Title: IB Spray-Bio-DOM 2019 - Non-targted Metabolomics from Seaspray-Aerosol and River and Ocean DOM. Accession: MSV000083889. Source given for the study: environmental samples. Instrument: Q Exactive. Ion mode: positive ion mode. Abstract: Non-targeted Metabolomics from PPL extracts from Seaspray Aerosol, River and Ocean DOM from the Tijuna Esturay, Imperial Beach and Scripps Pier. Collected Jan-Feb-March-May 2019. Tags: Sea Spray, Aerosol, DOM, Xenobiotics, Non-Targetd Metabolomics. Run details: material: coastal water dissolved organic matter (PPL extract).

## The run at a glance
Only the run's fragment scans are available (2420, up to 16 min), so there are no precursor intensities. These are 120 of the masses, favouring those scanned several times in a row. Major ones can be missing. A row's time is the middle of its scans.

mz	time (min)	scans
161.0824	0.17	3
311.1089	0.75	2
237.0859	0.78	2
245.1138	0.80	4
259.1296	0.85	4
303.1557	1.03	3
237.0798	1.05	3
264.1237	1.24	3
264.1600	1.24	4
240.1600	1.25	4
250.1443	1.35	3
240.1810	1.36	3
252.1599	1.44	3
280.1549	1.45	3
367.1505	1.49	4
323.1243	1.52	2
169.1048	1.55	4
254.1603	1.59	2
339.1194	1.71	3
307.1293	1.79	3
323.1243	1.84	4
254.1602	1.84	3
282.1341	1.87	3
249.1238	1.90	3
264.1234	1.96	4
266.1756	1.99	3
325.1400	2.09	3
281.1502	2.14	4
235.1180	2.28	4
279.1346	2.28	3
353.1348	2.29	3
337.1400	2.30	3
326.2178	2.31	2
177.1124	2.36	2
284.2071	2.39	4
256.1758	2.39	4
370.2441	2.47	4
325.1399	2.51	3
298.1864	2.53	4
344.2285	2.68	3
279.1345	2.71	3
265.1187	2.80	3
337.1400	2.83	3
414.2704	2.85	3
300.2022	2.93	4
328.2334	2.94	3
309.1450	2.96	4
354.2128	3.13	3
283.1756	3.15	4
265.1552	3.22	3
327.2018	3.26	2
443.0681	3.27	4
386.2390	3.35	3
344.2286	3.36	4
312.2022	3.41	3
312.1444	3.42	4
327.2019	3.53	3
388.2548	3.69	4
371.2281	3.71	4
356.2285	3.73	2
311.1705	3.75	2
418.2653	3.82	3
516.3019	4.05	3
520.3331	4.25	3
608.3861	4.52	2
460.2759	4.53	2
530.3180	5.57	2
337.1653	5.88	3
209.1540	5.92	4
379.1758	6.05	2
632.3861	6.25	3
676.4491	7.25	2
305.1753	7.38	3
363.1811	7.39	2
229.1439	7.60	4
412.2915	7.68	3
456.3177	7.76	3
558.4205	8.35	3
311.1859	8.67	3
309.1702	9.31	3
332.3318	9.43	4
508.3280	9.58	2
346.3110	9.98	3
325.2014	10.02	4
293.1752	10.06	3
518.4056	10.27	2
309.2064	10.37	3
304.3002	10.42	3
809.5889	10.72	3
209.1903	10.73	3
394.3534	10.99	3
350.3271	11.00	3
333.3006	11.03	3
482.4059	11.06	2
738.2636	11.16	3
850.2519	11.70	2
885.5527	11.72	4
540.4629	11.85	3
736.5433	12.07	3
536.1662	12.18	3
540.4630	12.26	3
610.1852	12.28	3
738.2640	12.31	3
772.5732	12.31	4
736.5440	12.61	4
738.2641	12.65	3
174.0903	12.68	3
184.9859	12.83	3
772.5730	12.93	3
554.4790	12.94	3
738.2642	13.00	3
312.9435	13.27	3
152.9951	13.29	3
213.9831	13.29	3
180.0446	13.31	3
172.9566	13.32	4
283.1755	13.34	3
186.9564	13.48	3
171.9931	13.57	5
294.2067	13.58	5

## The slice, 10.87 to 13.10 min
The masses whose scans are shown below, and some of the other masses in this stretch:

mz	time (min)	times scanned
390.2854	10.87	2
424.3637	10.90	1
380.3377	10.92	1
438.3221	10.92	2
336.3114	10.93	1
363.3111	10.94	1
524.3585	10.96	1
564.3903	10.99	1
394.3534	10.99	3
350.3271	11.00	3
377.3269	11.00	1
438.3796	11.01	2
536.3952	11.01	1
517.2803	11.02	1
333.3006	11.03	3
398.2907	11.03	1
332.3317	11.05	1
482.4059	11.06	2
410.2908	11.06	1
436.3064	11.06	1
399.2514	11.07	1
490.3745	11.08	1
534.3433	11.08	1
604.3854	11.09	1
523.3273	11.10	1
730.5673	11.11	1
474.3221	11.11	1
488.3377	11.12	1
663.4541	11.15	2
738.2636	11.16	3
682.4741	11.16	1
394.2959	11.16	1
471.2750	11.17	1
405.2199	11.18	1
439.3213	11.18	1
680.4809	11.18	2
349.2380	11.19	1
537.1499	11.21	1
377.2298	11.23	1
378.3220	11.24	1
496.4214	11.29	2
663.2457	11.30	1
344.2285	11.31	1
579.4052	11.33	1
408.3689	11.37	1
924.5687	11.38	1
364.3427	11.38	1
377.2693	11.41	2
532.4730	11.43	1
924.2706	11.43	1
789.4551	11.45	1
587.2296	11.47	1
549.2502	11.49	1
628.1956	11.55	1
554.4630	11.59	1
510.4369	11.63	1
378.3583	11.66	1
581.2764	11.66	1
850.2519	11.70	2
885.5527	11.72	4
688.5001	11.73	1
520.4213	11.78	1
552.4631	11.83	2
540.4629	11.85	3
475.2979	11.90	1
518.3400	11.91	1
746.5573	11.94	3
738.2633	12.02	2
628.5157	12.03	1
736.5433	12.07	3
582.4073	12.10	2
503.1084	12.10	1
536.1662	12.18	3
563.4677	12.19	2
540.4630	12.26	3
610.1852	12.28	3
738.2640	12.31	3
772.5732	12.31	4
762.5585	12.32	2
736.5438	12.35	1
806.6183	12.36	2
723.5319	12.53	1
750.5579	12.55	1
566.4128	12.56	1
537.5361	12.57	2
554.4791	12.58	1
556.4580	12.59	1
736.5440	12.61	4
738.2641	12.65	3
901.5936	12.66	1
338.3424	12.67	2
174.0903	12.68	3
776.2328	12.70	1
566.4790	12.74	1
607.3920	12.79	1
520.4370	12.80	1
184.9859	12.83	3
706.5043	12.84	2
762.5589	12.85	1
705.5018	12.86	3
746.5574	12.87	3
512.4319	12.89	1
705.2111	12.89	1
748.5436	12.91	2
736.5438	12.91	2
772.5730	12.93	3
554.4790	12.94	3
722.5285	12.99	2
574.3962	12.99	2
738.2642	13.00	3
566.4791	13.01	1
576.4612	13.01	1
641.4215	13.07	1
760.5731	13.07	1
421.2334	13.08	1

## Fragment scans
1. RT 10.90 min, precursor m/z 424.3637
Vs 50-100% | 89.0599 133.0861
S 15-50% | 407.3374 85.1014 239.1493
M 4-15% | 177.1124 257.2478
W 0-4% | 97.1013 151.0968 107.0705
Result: Likely Laureth-5, CCCCCCCCCCCCOCCOCCOCCOCCOCCO or a close isomer (C22H46O6, [M+NH4]+). Confidence 0.82. Likely class: Organooxygen compounds.
Peaks: 85.1014 = C6H13+ | 239.1493 = C10H23O6+ | 407.3374 = C22H47O6+ loss of NH3

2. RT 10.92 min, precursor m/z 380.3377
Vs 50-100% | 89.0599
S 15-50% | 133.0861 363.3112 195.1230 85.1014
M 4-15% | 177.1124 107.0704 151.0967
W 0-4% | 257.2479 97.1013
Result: Likely 3,6,9,12-Tetraoxatetracosan-1-ol, CCCCCCCCCCCCOCCOCCOCCOCCO or a close isomer (C20H42O5, [M+NH4]+). Confidence 0.83. Likely class: Organooxygen compounds.
Peaks: 85.1014 = C6H13+ | 107.0704 = C4H11O3+ | 151.0967 = C6H15O4+ | 195.1230 = C8H19O5+ | 363.3112 = C20H43O5+ loss of NH3

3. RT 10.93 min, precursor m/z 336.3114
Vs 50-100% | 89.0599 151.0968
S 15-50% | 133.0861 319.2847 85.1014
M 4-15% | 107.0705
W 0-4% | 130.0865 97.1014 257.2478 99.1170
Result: Likely Triethylene Glycol Monododecyl Ether, CCCCCCCCCCCCOCCOCCOCCO or a close isomer (C18H38O4, [M+NH4]+). Confidence 0.72. Likely class: Organooxygen compounds.
Peaks: 85.1014 = C6H13+ | 107.0705 = C4H11O3+ | 151.0968 = C6H15O4+ | 319.2847 = C18H39O4+ loss of NH3

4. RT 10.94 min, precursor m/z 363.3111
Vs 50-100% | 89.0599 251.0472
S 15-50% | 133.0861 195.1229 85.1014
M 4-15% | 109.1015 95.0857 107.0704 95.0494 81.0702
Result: Elutes with scan 2, and the two masses fit one molecule, C20H42O5, as [M+NH4]+ there and [M+H]+ here. Tentatively 3,6,9,12-Tetraoxatetracosan-1-ol, CCCCCCCCCCCCOCCOCCOCCOCCO or a related isomer (C20H42O5, [M+H]+). Confidence 0.67. Likely class: Organooxygen compounds.
Peaks: 81.0702 = C6H9+ | 85.1014 = C6H13+ | 95.0494 = C6H7O+ | 95.0857 = C7H11+ | 107.0704 = C4H11O3+ | 109.1015 = C8H13+ | 195.1229 = C8H19O5+

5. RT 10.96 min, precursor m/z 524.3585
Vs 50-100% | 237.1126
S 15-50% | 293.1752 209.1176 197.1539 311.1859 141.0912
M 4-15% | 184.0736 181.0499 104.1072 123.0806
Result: Likely formula C29H46O7 ([M+NH4]+, ion C29H50NO7+). Confidence 0.75.
Peaks: 123.0806 = C8H11O+ | 141.0912 = C8H13O2+ | 181.0499 = C9H9O4+ | 197.1539 = C12H21O2+ | 209.1176 = C12H17O3+ | 237.1126 = C13H17O4+ | 293.1752 = C17H25O4+ | 311.1859 = C17H27O5+

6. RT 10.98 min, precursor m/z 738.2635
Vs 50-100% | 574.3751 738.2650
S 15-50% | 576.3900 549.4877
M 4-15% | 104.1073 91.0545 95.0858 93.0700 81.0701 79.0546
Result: Low-mass fragments fit 104.1073 C5H14NO+, 95.0858 C7H11+, 93.0700 C7H9+, 91.0545 C7H7+, 81.0701 C6H9+, 79.0546 C6H7+.

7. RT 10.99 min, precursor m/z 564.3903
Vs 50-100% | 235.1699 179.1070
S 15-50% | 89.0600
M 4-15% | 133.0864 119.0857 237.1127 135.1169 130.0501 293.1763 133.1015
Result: Best ion formula, uncertain: C32H54NO7+. Confidence 0.81.
Peaks: 119.0857 = C9H11+ | 130.0501 = C5H8NO3+ | 133.1015 = C10H13+ | 135.1169 = C10H15+ | 179.1070 = C11H15O2+ | 235.1699 = C15H23O2+ | 237.1127 = C13H17O4+

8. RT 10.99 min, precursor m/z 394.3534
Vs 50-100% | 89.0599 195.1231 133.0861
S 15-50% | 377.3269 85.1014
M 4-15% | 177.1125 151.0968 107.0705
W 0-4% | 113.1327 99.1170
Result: Likely formula C21H44O5 ([M+NH4]+, ion C21H48NO5+). Confidence 0.95. Likely class: Organooxygen compounds.
Structure candidates for C21H44O5 [M+NH4]+, most likely first: 2-[2-[2-(2-tridecoxyethoxy)ethoxy]ethoxy]ethanol, CCCCCCCCCCCCCOCCOCCOCCOCCO (13%) | 2-[2-[2-(2-tridecan-7-yloxyethoxy)ethoxy]ethoxy]ethanol, CCCCCCC(CCCCCC)OCCOCCOCCOCCO (6%) | CCCCCCCCCCCC(C)OCCOCCOCCOCCO (in silico) (4%) | none of these (77%)
Peaks: 85.1014 = C6H13+ | 107.0705 = C4H11O3+ | 151.0968 = C6H15O4+ | 195.1231 = C8H19O5+ | 377.3269 = C21H45O5+ loss of NH3

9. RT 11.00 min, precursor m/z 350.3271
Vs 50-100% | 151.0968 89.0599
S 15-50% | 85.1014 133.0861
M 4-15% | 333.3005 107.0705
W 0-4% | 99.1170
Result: Tentatively 2-[2-(2-tridecoxyethoxy)ethoxy]ethanol, CCCCCCCCCCCCCOCCOCCOCCO or a related isomer (C19H40O4, [M+NH4]+). Confidence 0.57. Likely class: Organooxygen compounds.
Peaks: 85.1014 = C6H13+ | 107.0705 = C4H11O3+ | 151.0968 = C6H15O4+ | 333.3005 = C19H41O4+ loss of NH3

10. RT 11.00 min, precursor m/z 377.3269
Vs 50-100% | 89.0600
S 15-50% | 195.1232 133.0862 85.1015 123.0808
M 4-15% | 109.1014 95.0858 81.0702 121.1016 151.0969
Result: Comes out with scan 8, and the two masses fit one molecule, C21H44O5, as [M+NH4]+ there and [M+H]+ here. Tentatively 2-[2-[2-(2-tridecoxyethoxy)ethoxy]ethoxy]ethanol, CCCCCCCCCCCCCOCCOCCOCCOCCO or a related isomer (C21H44O5, [M+H]+). Confidence 0.60. Likely class: Organooxygen compounds.
Peaks: 81.0702 = C6H9+ | 85.1015 = C6H13+ | 95.0858 = C7H11+ | 109.1014 = C8H13+ | 121.1016 = C9H13+ | 123.0808 = C8H11O+ | 151.0969 = C6H15O4+ | 195.1232 = C8H19O5+

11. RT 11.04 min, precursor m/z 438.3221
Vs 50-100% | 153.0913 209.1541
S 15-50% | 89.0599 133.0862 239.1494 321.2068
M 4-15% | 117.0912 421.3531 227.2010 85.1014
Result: Likely formula C25H40O5 ([M+NH4]+, ion C25H44NO5+). Confidence 0.90.
Peaks: 85.1014 = C6H13+ | 117.0912 = C6H13O2+ | 153.0913 = C9H13O2+ | 209.1541 = C13H21O2+ | 227.2010 = C14H27O2+ | 321.2068 = C19H29O4+

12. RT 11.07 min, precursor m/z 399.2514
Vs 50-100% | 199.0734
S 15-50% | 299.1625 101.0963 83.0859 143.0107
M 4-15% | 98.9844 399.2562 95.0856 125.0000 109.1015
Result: [M+H]+ of C18H39O7P. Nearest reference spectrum Tri(butoxyethyl)phosphate, CCCCOCCOP(=O)(OCCOCCCC)OCCOCCCC; the fit is partial, so an isomer is as likely. Class: Organic acids and derivatives > Organic phosphoric acids and derivatives.
Peaks: 83.0859 = C6H11+ | 98.9844 = H4O4P+ | 101.0963 = C6H13O+ | 125.0000 = C2H6O4P+ | 143.0107 = C2H8O5P+ | 199.0734 = C6H16O5P+ | 299.1625 = C12H28O6P+

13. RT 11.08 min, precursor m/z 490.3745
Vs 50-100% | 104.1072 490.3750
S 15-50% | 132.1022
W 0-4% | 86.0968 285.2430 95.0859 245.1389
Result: Ion formula C26H52NO7+; adduct and structure open. Confidence 0.99.
Peaks: 104.1072 = C5H14NO+ | 132.1022 = C6H14NO2+ | 490.3750 = precursor

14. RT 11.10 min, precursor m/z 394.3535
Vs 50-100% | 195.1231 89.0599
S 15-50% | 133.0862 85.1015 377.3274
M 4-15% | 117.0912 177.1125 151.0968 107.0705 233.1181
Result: Comes out with scan 10, and the two masses fit one molecule, C21H44O5, as [M+H]+ there and [M+NH4]+ here. So this ion is probably C21H48NO5+.
Structure candidates for C21H44O5 [M+NH4]+, most likely first: 2-[2-[2-(2-tridecoxyethoxy)ethoxy]ethoxy]ethanol, CCCCCCCCCCCCCOCCOCCOCCOCCO (13%) | 2-[2-[2-(2-tridecan-7-yloxyethoxy)ethoxy]ethoxy]ethanol, CCCCCCC(CCCCCC)OCCOCCOCCOCCO (6%) | CCCCCCCCCCCC(C)OCCOCCOCCOCCO (in silico) (4%) | none of these (77%)
Peaks: 85.1015 = C6H13+ | 107.0705 = C4H11O3+ | 117.0912 = C6H13O2+ | 151.0968 = C6H15O4+ | 195.1231 = C8H19O5+ | 377.3274 = C21H45O5+ loss of NH3

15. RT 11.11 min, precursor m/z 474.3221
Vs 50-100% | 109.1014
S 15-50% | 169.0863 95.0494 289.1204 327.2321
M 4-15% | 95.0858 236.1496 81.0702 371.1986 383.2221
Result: Best ion formula, uncertain: C28H44NO5+. Confidence 0.82.
Peaks: 81.0702 = C6H9+ | 95.0494 = C6H7O+ | 95.0858 = C7H11+ | 109.1014 = C8H13+ | 169.0863 = C9H13O3+ | 236.1496 = C10H22NO5+ | 327.2321 = C22H31O2+

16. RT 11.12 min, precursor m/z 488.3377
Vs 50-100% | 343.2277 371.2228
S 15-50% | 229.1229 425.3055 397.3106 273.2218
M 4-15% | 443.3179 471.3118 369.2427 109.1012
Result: Ion formula C29H46NO5+; adduct and structure open. Confidence 0.99.
Peaks: 109.1012 = C8H13+ | 229.1229 = C15H17O2+ | 273.2218 = C19H29O+ | 343.2277 = C22H31O3+ | 369.2427 = C24H33O3+ | 371.2228 = C23H31O4+ | 397.3106 = C27H41O2+ loss of C2H5NO3 | 425.3055 = C28H41O3+ loss of CH5NO2 | 471.3118 = C29H43O5+ loss of NH3

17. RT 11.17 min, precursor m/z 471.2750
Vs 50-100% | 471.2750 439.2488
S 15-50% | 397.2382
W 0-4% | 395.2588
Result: Best ion formula, uncertain: C28H39O6+. Confidence 0.59.
Peaks: 397.2382 = C25H33O4+ loss of C3H6O2 | 439.2488 = C27H35O5+ loss of CH4O | 471.2750 = precursor

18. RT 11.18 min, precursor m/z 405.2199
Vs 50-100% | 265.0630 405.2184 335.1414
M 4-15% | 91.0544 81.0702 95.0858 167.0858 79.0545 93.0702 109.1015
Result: Likely formula C23H33O4P ([M+H]+, ion C23H34O4P+). Confidence 0.75. Likely class: Organic phosphoric acids and derivatives.
Structure candidates for C23H33O4P [M+H]+, most likely first: CCC(C)(C)c1ccc(OP(=O)(OC)Oc2ccc(C(C)(C)CC)cc2)cc1 (in silico) (18%) | none of these (82%)
Peaks: 79.0545 = C6H7+ | 81.0702 = C6H9+ | 91.0544 = C7H7+ | 93.0702 = C7H9+ | 95.0858 = C7H11+ | 109.1015 = C8H13+ | 167.0858 = C13H11+ | 265.0630 = C13H14O4P+ | 335.1414 = C18H24O4P+ loss of C5H10 | 405.2184 = precursor

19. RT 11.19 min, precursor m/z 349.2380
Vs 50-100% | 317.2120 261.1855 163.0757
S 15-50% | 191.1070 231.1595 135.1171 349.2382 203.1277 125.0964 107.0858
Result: Likely formula C21H32O4 ([M+H]+, ion C21H33O4+). Confidence 0.90.
Peaks: 107.0858 = C8H11+ | 125.0964 = C8H13O+ | 135.1171 = C10H15+ | 163.0757 = C10H11O2+ | 191.1070 = C12H15O2+ | 203.1277 = C10H19O4+ | 231.1595 = C12H23O4+ | 261.1855 = C17H25O2+ loss of C4H8O2 | 317.2120 = C20H29O3+ loss of CH4O | 349.2382 = precursor

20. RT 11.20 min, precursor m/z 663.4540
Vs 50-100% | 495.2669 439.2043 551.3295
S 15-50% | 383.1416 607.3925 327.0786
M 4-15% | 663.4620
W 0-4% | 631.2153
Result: [M+H]+, C42H63O4P, CC(C)(C)c1ccc(OP(=O)(Oc2ccc(C(C)(C)C)cc2C(C)(C)C)Oc2ccc(C(C)(C)C)cc2C(C)(C)C)c(C(C)(C)C)c1, Tris(2,4-di-tert-butylphenyl)phosphate [level 2]. Belongs to Organic phosphoric acids and derivatives.
Peaks: 383.1416 = C22H24O4P+ | 439.2043 = C26H32O4P+ | 495.2669 = C30H40O4P+ | 551.3295 = C34H48O4P+ | 607.3925 = C38H56O4P+ loss of C4H8 | 663.4620 = precursor

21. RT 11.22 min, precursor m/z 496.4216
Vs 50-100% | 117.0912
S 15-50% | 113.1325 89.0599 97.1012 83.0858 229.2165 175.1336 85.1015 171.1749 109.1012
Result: Likely formula C26H54O7 ([M+NH4]+, ion C26H58NO7+). Confidence 0.97. Likely class: Organooxygen compounds.
Structure candidates for C26H54O7 [M+NH4]+, most likely first: CCCCCCCCOCC(C)OCC(C)OCC(C)OCC(C)OCC(C)OCC(C)O (in silico) (7%) | 3,6,9,12,15,18-Hexaoxadotriacontan-1-ol, CCCCCCCCCCCCCCOCCOCCOCCOCCOCCOCCO (4%) | none of these (89%)
Peaks: 83.0858 = C6H11+ | 85.1015 = C6H13+ | 97.1012 = C7H13+ | 109.1012 = C8H13+ | 113.1325 = C8H17+ | 117.0912 = C6H13O2+ | 171.1749 = C11H23O+ | 175.1336 = C9H19O3+ | 229.2165 = C14H29O2+

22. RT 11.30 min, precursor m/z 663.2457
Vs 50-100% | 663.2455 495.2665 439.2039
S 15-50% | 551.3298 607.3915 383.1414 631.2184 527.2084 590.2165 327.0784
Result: Losses from the precursor: CH4O to 631.2184.

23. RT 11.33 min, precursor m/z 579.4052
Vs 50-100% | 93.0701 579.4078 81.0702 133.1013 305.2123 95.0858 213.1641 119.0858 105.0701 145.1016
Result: Ion C37H55O5+; neutral C37H54O5, RDBE 11; structure open.
Peaks: 81.0702 = C6H9+ | 93.0701 = C7H9+ | 95.0858 = C7H11+ | 105.0701 = C8H9+ | 119.0858 = C9H11+ | 133.1013 = C10H13+ | 145.1016 = C11H13+ | 213.1641 = C16H21+ | 305.2123 = C19H29O3+ | 579.4078 = precursor

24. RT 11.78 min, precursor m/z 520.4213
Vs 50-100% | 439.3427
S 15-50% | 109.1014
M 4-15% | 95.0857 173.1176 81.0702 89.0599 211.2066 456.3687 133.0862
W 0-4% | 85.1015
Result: Likely formula C28H54O7 ([M+NH4]+, ion C28H58NO7+). Confidence 0.97. Likely class: Glycerolipids.
Peaks: 81.0702 = C6H9+ | 95.0857 = C7H11+ | 109.1014 = C8H13+ | 173.1176 = C9H17O3+ | 211.2066 = C14H27O+ | 439.3427 = C26H47O5+ | 456.3687 = C26H50NO5+

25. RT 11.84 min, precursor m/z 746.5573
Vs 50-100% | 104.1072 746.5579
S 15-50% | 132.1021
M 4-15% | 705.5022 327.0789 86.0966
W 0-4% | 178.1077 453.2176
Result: Likely formula C44H75NO8 ([M+H]+, ion C44H76NO8+). Confidence 0.99. Likely class: Glycerolipids.
Peaks: 86.0966 = C5H12N+ | 104.1072 = C5H14NO+ | 132.1021 = C6H14NO2+ | 746.5579 = precursor

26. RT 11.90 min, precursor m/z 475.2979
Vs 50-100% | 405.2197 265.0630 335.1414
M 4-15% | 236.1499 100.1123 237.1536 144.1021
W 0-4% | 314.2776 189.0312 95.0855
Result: Best ion formula, uncertain: C28H44O4P+. Confidence 0.85. Likely class: Organic phosphoric acids and derivatives.
Peaks: 265.0630 = C13H14O4P+ | 335.1414 = C18H24O4P+ | 405.2197 = C23H34O4P+ loss of C5H10

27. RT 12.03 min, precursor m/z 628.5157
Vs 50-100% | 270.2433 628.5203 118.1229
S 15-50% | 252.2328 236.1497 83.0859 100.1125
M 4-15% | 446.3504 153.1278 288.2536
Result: Level 3: DGTS 26:0 | C36H69NO7 | [M+H]+. Sum composition; the individual chains are not resolved.
Peaks: 83.0859 = C6H11+ | 100.1125 = C6H14N+ | 118.1229 = C6H16NO+ | 153.1278 = C10H17O+ | 236.1497 = C10H22NO5+ | 252.2328 = C16H30NO+ | 270.2433 = C16H32NO2+ | 288.2536 = C16H34NO3+ | 628.5203 = precursor

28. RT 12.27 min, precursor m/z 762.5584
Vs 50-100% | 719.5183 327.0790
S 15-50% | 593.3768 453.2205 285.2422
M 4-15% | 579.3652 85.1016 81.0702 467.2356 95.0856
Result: Low-mass fragments fit 95.0856 C7H11+, 85.1016 C6H13+, 81.0702 C6H9+.

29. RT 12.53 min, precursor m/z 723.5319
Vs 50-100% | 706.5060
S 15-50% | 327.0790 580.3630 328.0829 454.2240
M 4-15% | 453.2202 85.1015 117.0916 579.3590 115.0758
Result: Losses from the precursor: NH3 to 706.5060. Low-mass fragments fit 117.0916 C6H13O2+, 85.1015 C6H13+.

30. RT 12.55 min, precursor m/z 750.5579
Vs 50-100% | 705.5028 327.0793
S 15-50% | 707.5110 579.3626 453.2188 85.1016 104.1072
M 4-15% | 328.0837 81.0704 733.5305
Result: Losses from the precursor: NH3 to 733.5305. Low-mass fragments fit 104.1072 C5H14NO+, 85.1016 C6H13+, 81.0704 C6H9+.

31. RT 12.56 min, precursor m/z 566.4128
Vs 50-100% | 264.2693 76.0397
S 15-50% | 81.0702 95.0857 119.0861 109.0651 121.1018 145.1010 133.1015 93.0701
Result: Low-mass fragments fit 145.1010 C11H13+, 133.1015 C10H13+, 121.1018 C9H13+, 119.0861 C9H11+, 109.0651 C7H9O+, 95.0857 C7H11+, 93.0701 C7H9+, 81.0702 C6H9+, 76.0397 C2H6NO2+.

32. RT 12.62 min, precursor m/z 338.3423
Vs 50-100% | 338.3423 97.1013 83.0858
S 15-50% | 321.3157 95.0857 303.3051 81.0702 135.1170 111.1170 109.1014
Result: Likely formula C22H43NO ([M+H]+, ion C22H44NO+). Confidence 0.98. Likely class: Fatty Acyls.
Peaks: 81.0702 = C6H9+ | 83.0858 = C6H11+ | 95.0857 = C7H11+ | 97.1013 = C7H13+ | 109.1014 = C8H13+ | 111.1170 = C8H15+ | 135.1170 = C10H15+ | 303.3051 = C22H39+ loss of H2O + NH3 | 321.3157 = C22H41O+ loss of NH3 | 338.3423 = precursor

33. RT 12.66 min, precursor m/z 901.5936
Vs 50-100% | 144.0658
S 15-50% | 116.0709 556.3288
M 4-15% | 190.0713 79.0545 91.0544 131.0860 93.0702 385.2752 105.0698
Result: Low-mass fragments fit 144.0658 C6H10NO3+, 131.0860 C10H11+, 116.0709 C5H10NO2+, 105.0698 C8H9+, 93.0702 C7H9+, 91.0544 C7H7+, 79.0545 C6H7+.

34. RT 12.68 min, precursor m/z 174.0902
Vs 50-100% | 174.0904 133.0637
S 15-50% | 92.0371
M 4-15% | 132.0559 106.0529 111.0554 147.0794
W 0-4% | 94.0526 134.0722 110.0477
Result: Low-mass fragments fit 132.0559 C7H6N3+.

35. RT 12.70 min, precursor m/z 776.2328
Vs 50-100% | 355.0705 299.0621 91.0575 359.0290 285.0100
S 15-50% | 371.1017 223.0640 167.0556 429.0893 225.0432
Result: Likely siloxane background ion. Confidence 0.95.

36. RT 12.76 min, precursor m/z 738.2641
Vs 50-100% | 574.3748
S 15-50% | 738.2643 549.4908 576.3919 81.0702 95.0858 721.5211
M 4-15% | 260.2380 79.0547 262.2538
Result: Low-mass fragments fit 95.0858 C7H11+, 81.0702 C6H9+, 79.0547 C6H7+.

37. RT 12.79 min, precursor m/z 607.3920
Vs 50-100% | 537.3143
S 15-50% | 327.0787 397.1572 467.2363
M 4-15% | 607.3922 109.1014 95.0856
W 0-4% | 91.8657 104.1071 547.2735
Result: Likely formula C38H55O4P ([M+H]+, ion C38H56O4P+). Confidence 0.86. Likely class: Organic phosphoric acids and derivatives.
Structure candidates for C38H55O4P [M+H]+, most likely first: CCC(C)(C)c1ccc(OP(=O)(Oc2ccccc2)Oc2ccc(C(C)(C)CC)cc2C(C)(C)CC)c(C(C)(C)CC)c1 (in silico) (10%) | CCC(C)(C)c1ccc(OP(=O)(Oc2ccc(C(C)(C)CC)cc2)Oc2ccc(C(C)(C)CC)cc2C(C)(C)CC)cc1 (in silico) (6%) | none of these (84%)
Peaks: 95.0856 = C7H11+ | 109.1014 = C8H13+ | 327.0787 = C18H16O4P+ | 397.1572 = C23H26O4P+ | 467.2363 = C28H36O4P+ | 537.3143 = C33H46O4P+ loss of C5H10 | 607.3922 = precursor

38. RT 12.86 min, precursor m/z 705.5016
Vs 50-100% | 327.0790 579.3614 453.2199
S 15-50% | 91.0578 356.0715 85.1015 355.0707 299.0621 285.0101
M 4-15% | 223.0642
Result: Best ion formula, uncertain: C45H70O4P+. This scan alone may not settle the call. Confidence 0.73.
Structure candidates for C45H69O4P [M+H]+, most likely first: tris(2-nonylphenyl) phosphate, CCCCCCCCCc1ccccc1OP(=O)(Oc1ccccc1CCCCCCCCC)Oc1ccccc1CCCCCCCCC (10%) | CCCCCCC(C)(C)c1ccc(OP(=O)(Oc2ccc(C(C)(C)CCCCCC)cc2)Oc2ccc(C(C)(C)CCCCCC)cc2)cc1 (in silico) (4%) | tris(4-nonylphenyl) phosphate, CCCCCCCCCc1ccc(OP(=O)(Oc2ccc(CCCCCCCCC)cc2)Oc2ccc(CCCCCCCCC)cc2)cc1 (3%) | none of these (83%)
Peaks: 85.1015 = C6H13+ | 327.0790 = C18H16O4P+ | 453.2199 = C27H34O4P+ | 579.3614 = C36H52O4P+

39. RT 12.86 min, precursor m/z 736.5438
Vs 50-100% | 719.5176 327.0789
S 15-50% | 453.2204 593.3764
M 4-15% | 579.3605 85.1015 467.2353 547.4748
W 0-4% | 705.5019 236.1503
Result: Best ion formula, uncertain: C46H75NO4P+. Another ion of the same compound would help confirm this. Confidence 0.61.
Peaks: 85.1015 = C6H13+ | 327.0789 = C18H16O4P+ | 453.2204 = C27H34O4P+ | 467.2353 = C28H36O4P+ | 579.3605 = C36H52O4P+ | 593.3764 = C37H54O4P+ | 719.5176 = C46H72O4P+ loss of NH3

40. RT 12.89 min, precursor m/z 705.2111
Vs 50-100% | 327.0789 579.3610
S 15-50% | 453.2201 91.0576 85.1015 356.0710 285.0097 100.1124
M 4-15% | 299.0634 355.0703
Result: Likely siloxane background ion. This scan alone may not settle the call. Confidence 0.93.

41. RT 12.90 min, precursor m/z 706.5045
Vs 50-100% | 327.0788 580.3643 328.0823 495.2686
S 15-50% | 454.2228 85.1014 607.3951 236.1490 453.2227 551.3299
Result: Low-mass fragments fit 85.1014 C6H13+.

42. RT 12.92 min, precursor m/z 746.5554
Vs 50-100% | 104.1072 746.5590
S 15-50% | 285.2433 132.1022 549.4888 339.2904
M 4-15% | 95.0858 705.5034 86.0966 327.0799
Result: Likely formula C44H75NO8 ([M+H]+, ion C44H76NO8+). This scan alone may not settle the call. Confidence 0.72.
Peaks: 86.0966 = C5H12N+ | 95.0858 = C7H11+ | 104.1072 = C5H14NO+ | 132.1022 = C6H14NO2+ | 285.2433 = C17H33O3+ | 339.2904 = C21H39O3+ | 549.4888 = C35H65O4+ | 746.5590 = precursor

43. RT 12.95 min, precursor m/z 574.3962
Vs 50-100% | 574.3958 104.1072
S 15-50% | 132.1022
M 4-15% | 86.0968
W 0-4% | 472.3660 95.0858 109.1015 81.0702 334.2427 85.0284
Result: Low-mass fragments fit 132.1022 C6H14NO2+, 104.1072 C5H14NO+, 86.0968 C5H12N+. Ranked ion formulas (unconfirmed): C30H56NO9+, score 0.76.

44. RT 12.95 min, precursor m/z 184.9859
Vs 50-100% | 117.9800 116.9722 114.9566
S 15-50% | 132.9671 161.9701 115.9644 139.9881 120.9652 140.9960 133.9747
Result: Likely inorganic or metal-containing ion. Confidence 0.80.

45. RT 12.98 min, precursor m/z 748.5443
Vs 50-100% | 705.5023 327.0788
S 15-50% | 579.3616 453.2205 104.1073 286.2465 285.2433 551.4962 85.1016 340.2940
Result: Low-mass fragments fit 104.1073 C5H14NO+, 85.1016 C6H13+.

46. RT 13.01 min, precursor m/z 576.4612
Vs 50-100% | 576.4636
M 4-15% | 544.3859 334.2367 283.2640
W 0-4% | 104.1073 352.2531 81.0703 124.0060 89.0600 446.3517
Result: Likely formula C33H63NO5 ([M+Na]+, ion C33H63NNaO5+). Confidence 0.92. Likely class: Carboxylic acids and derivatives. This scan alone may not settle the call.
Structure candidates for C33H63NO5 [M+Na]+, most likely first: NAGly 15:0/16:0, CCCCCCCCCCCCCCC(=O)OC(CCCCCCCC)CCCCCCC(=O)NCC(=O)O (9%) | Topostin B-553, CCCCCCCCCCCCCC(CC(=O)NCC(=O)O)OC(=O)CCCCCCCCCCCC(C)C (6%) | none of these (85%)
Peaks: 81.0703 = C6H9+ | 104.1073 = C5H14NO+ | 283.2640 = C18H35O2+ | 334.2367 = C18H33NNaO3+ | 576.4636 = precursor

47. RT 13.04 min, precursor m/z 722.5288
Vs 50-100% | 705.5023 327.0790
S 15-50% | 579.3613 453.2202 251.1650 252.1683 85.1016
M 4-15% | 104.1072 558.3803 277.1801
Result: Best ion formula, uncertain: C45H73NO4P+. Confidence 0.51.
Structure candidates for C45H69O4P [M+NH4]+, most likely first: tris(4-nonylphenyl) phosphate, CCCCCCCCCc1ccc(OP(=O)(Oc2ccc(CCCCCCCCC)cc2)Oc2ccc(CCCCCCCCC)cc2)cc1 (20%) | tris(2-nonylphenyl) phosphate, CCCCCCCCCc1ccccc1OP(=O)(Oc1ccccc1CCCCCCCCC)Oc1ccccc1CCCCCCCCC (5%) | (3-nonylphenyl) bis(4-nonylphenyl) phosphate, CCCCCCCCCc1ccc(OP(=O)(Oc2ccc(CCCCCCCCC)cc2)Oc2cccc(CCCCCCCCC)c2)cc1 (3%) | CC(C)CCCCCCc1ccc(OP(=O)(Oc2ccc(CCCCCCC(C)C)cc2)Oc2ccc(CCCCCCC(C)C)cc2)cc1 (in silico) (3%) | none of these (69%)
Peaks: 85.1016 = C6H13+ | 327.0790 = C18H16O4P+ | 453.2202 = C27H34O4P+ | 579.3613 = C36H52O4P+ | 705.5023 = C45H70O4P+ loss of NH3

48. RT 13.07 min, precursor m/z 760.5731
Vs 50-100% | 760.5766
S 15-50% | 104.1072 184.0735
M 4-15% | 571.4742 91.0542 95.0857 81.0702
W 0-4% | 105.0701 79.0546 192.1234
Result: Low-mass fragments fit 105.0701 C8H9+, 104.1072 C5H14NO+, 95.0857 C7H11+, 91.0542 C7H7+, 81.0702 C6H9+, 79.0546 C6H7+.

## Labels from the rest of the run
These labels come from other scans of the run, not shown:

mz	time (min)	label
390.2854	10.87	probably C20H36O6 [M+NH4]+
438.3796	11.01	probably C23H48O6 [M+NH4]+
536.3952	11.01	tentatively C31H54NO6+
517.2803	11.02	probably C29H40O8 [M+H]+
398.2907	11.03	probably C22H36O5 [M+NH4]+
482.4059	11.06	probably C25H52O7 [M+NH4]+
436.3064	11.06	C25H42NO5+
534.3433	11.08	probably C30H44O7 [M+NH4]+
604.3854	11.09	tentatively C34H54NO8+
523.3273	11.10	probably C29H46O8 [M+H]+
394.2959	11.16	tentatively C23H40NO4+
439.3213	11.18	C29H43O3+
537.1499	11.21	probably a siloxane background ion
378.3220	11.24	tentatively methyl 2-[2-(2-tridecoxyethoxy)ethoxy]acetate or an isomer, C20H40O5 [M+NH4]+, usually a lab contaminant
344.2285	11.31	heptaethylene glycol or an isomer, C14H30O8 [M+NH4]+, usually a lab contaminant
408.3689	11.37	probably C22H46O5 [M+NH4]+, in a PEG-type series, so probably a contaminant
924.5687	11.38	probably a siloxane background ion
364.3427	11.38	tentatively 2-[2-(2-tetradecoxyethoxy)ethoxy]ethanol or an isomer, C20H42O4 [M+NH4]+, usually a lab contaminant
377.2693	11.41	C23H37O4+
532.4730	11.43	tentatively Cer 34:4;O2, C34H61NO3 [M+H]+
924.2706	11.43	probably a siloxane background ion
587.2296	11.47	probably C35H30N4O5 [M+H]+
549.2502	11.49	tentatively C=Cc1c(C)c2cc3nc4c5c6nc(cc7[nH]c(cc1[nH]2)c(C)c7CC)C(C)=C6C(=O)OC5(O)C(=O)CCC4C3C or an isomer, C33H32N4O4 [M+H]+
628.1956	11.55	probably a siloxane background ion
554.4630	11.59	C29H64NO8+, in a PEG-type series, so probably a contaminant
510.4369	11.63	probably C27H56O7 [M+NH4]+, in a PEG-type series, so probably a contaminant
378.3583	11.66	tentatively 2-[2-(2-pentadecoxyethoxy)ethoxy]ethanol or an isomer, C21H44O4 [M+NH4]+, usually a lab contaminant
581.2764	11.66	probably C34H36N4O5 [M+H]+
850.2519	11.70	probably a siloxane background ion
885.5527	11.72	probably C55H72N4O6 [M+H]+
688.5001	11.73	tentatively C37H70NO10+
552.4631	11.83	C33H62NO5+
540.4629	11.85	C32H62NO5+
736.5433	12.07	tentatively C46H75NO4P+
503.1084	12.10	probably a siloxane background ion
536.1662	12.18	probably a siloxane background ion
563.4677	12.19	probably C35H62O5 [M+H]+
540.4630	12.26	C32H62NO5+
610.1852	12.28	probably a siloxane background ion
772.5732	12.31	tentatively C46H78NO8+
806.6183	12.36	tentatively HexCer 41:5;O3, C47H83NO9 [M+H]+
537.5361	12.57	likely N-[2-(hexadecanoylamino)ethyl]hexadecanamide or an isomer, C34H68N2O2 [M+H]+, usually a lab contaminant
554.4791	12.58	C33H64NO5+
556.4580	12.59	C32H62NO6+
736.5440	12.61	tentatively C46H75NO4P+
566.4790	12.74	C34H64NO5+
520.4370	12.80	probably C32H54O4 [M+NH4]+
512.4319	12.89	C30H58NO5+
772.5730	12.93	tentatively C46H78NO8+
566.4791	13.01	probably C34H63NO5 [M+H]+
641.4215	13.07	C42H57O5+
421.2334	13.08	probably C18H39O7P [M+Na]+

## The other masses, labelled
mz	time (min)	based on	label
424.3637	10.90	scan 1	likely Laureth-5 or an isomer, C22H46O6 [M+NH4]+, usually a lab contaminant
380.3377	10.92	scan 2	likely 3,6,9,12-Tetraoxatetracosan-1-ol or an isomer, C20H42O5 [M+NH4]+, usually a lab contaminant
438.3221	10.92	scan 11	probably C25H40O5 [M+NH4]+
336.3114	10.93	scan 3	likely Triethylene Glycol Monododecyl Ether or an isomer, C18H38O4 [M+NH4]+, usually a lab contaminant
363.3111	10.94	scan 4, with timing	probably [M+H]+ of the molecule that gives 380.3377 (likely 3,6,9,12-Tetraoxatetracosan-1-ol or an isomer), usually a lab contaminant
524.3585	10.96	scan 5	probably C29H46O7 [M+NH4]+
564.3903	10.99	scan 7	tentatively C32H54NO7+
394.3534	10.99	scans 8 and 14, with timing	probably [M+NH4]+ of the molecule that gives 377.3269 (C21H44O5), usually a lab contaminant
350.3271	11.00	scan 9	tentatively 2-[2-(2-tridecoxyethoxy)ethoxy]ethanol or an isomer, C19H40O4 [M+NH4]+, usually a lab contaminant
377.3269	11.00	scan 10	tentatively 2-[2-[2-(2-tridecoxyethoxy)ethoxy]ethoxy]ethanol or an isomer, C21H44O5 [M+H]+, usually a lab contaminant
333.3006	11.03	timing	probably [M+H]+ of the molecule that gives 350.3271 (tentatively 2-[2-(2-tridecoxyethoxy)ethoxy]ethanol or an isomer), usually a lab contaminant
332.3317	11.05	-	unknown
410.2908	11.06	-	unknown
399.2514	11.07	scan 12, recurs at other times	tentatively Tri(butoxyethyl)phosphate or an isomer, C18H39O7P [M+H]+, usually a lab contaminant (perhaps background, or a peak's tail)
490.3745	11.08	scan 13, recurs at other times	C26H52NO7+ (perhaps background, or a peak's tail)
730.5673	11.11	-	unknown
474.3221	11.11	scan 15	tentatively C28H44NO5+
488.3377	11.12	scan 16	C29H46NO5+
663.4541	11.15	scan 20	putatively Tris(2,4-di-tert-butylphenyl)phosphate, C42H63O4P [M+H]+, usually a lab contaminant
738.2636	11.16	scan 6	unknown
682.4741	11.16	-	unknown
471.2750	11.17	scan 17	tentatively C28H39O6+
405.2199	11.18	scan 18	probably C23H33O4P [M+H]+
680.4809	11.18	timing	probably [M+NH4]+ of the molecule that gives 663.4541 (putatively Tris(2,4-di-tert-butylphenyl)phosphate), usually a lab contaminant
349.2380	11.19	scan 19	probably C21H32O4 [M+H]+
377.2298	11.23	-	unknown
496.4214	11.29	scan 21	probably C26H54O7 [M+NH4]+, in a PEG-type series, so probably a contaminant
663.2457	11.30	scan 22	unknown
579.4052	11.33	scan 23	C37H55O5+
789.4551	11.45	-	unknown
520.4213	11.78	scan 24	probably C28H54O7 [M+NH4]+
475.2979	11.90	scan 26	tentatively C28H44O4P+
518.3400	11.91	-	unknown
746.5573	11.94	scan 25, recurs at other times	probably C44H75NO8 [M+H]+ (perhaps background, or a peak's tail)
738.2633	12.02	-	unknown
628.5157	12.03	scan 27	DGTS 26:0, C36H69NO7 [M+H]+
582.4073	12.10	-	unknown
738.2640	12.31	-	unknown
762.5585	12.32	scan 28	unknown
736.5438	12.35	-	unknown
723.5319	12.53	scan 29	unknown
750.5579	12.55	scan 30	unknown
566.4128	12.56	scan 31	unknown
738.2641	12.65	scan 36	unknown
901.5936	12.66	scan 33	unknown
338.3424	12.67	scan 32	probably C22H43NO [M+H]+
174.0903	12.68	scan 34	unknown
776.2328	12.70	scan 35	probably a siloxane background ion
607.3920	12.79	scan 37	probably C38H55O4P [M+H]+
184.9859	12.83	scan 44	probably an inorganic or metal-containing ion
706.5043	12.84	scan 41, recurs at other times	unknown (perhaps background, or a peak's tail)
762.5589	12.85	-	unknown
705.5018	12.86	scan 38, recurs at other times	tentatively C45H70O4P+ (perhaps background, or a peak's tail)
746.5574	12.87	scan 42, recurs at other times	probably C44H75NO8 [M+H]+ (perhaps background, or a peak's tail)
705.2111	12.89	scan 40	probably a siloxane background ion
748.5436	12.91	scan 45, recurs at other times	unknown (perhaps background, or a peak's tail)
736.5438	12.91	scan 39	tentatively C46H75NO4P+
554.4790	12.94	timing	probably [M+H]+ of the molecule that gives 576.4612 (C33H63NO5)
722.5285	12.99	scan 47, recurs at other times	tentatively C45H73NO4P+ (perhaps background, or a peak's tail)
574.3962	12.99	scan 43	unknown
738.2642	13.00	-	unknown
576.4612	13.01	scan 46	probably C33H63NO5 [M+Na]+
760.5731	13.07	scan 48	unknown

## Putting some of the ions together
- At 10.92 min, 2 masses probably come from one molecule, likely 3,6,9,12-Tetraoxatetracosan-1-ol or an isomer (C20H42O5), usually a lab contaminant: 380.3377 [M+NH4]+ and 363.3111 [M+H]+.
- At 11.00 min, 2 masses probably come from one molecule, tentatively 2-[2-(2-tridecoxyethoxy)ethoxy]ethanol or an isomer (C19H40O4), usually a lab contaminant: 350.3271 [M+NH4]+ and 333.3006 [M+H]+.
- At 11.00 min, 2 masses probably come from one molecule, tentatively 2-[2-[2-(2-tridecoxyethoxy)ethoxy]ethoxy]ethanol or an isomer (C21H44O5), usually a lab contaminant: 377.3269 [M+H]+ and 394.3534 [M+NH4]+.
- At 11.15 min, 2 masses probably come from one molecule, putatively Tris(2,4-di-tert-butylphenyl)phosphate (C42H63O4P), usually a lab contaminant: 663.4541 [M+H]+ and 680.4809 [M+NH4]+.
- At 13.01 min, 2 masses probably come from one molecule, C33H63NO5: 576.4612 [M+Na]+ and 554.4790 [M+H]+.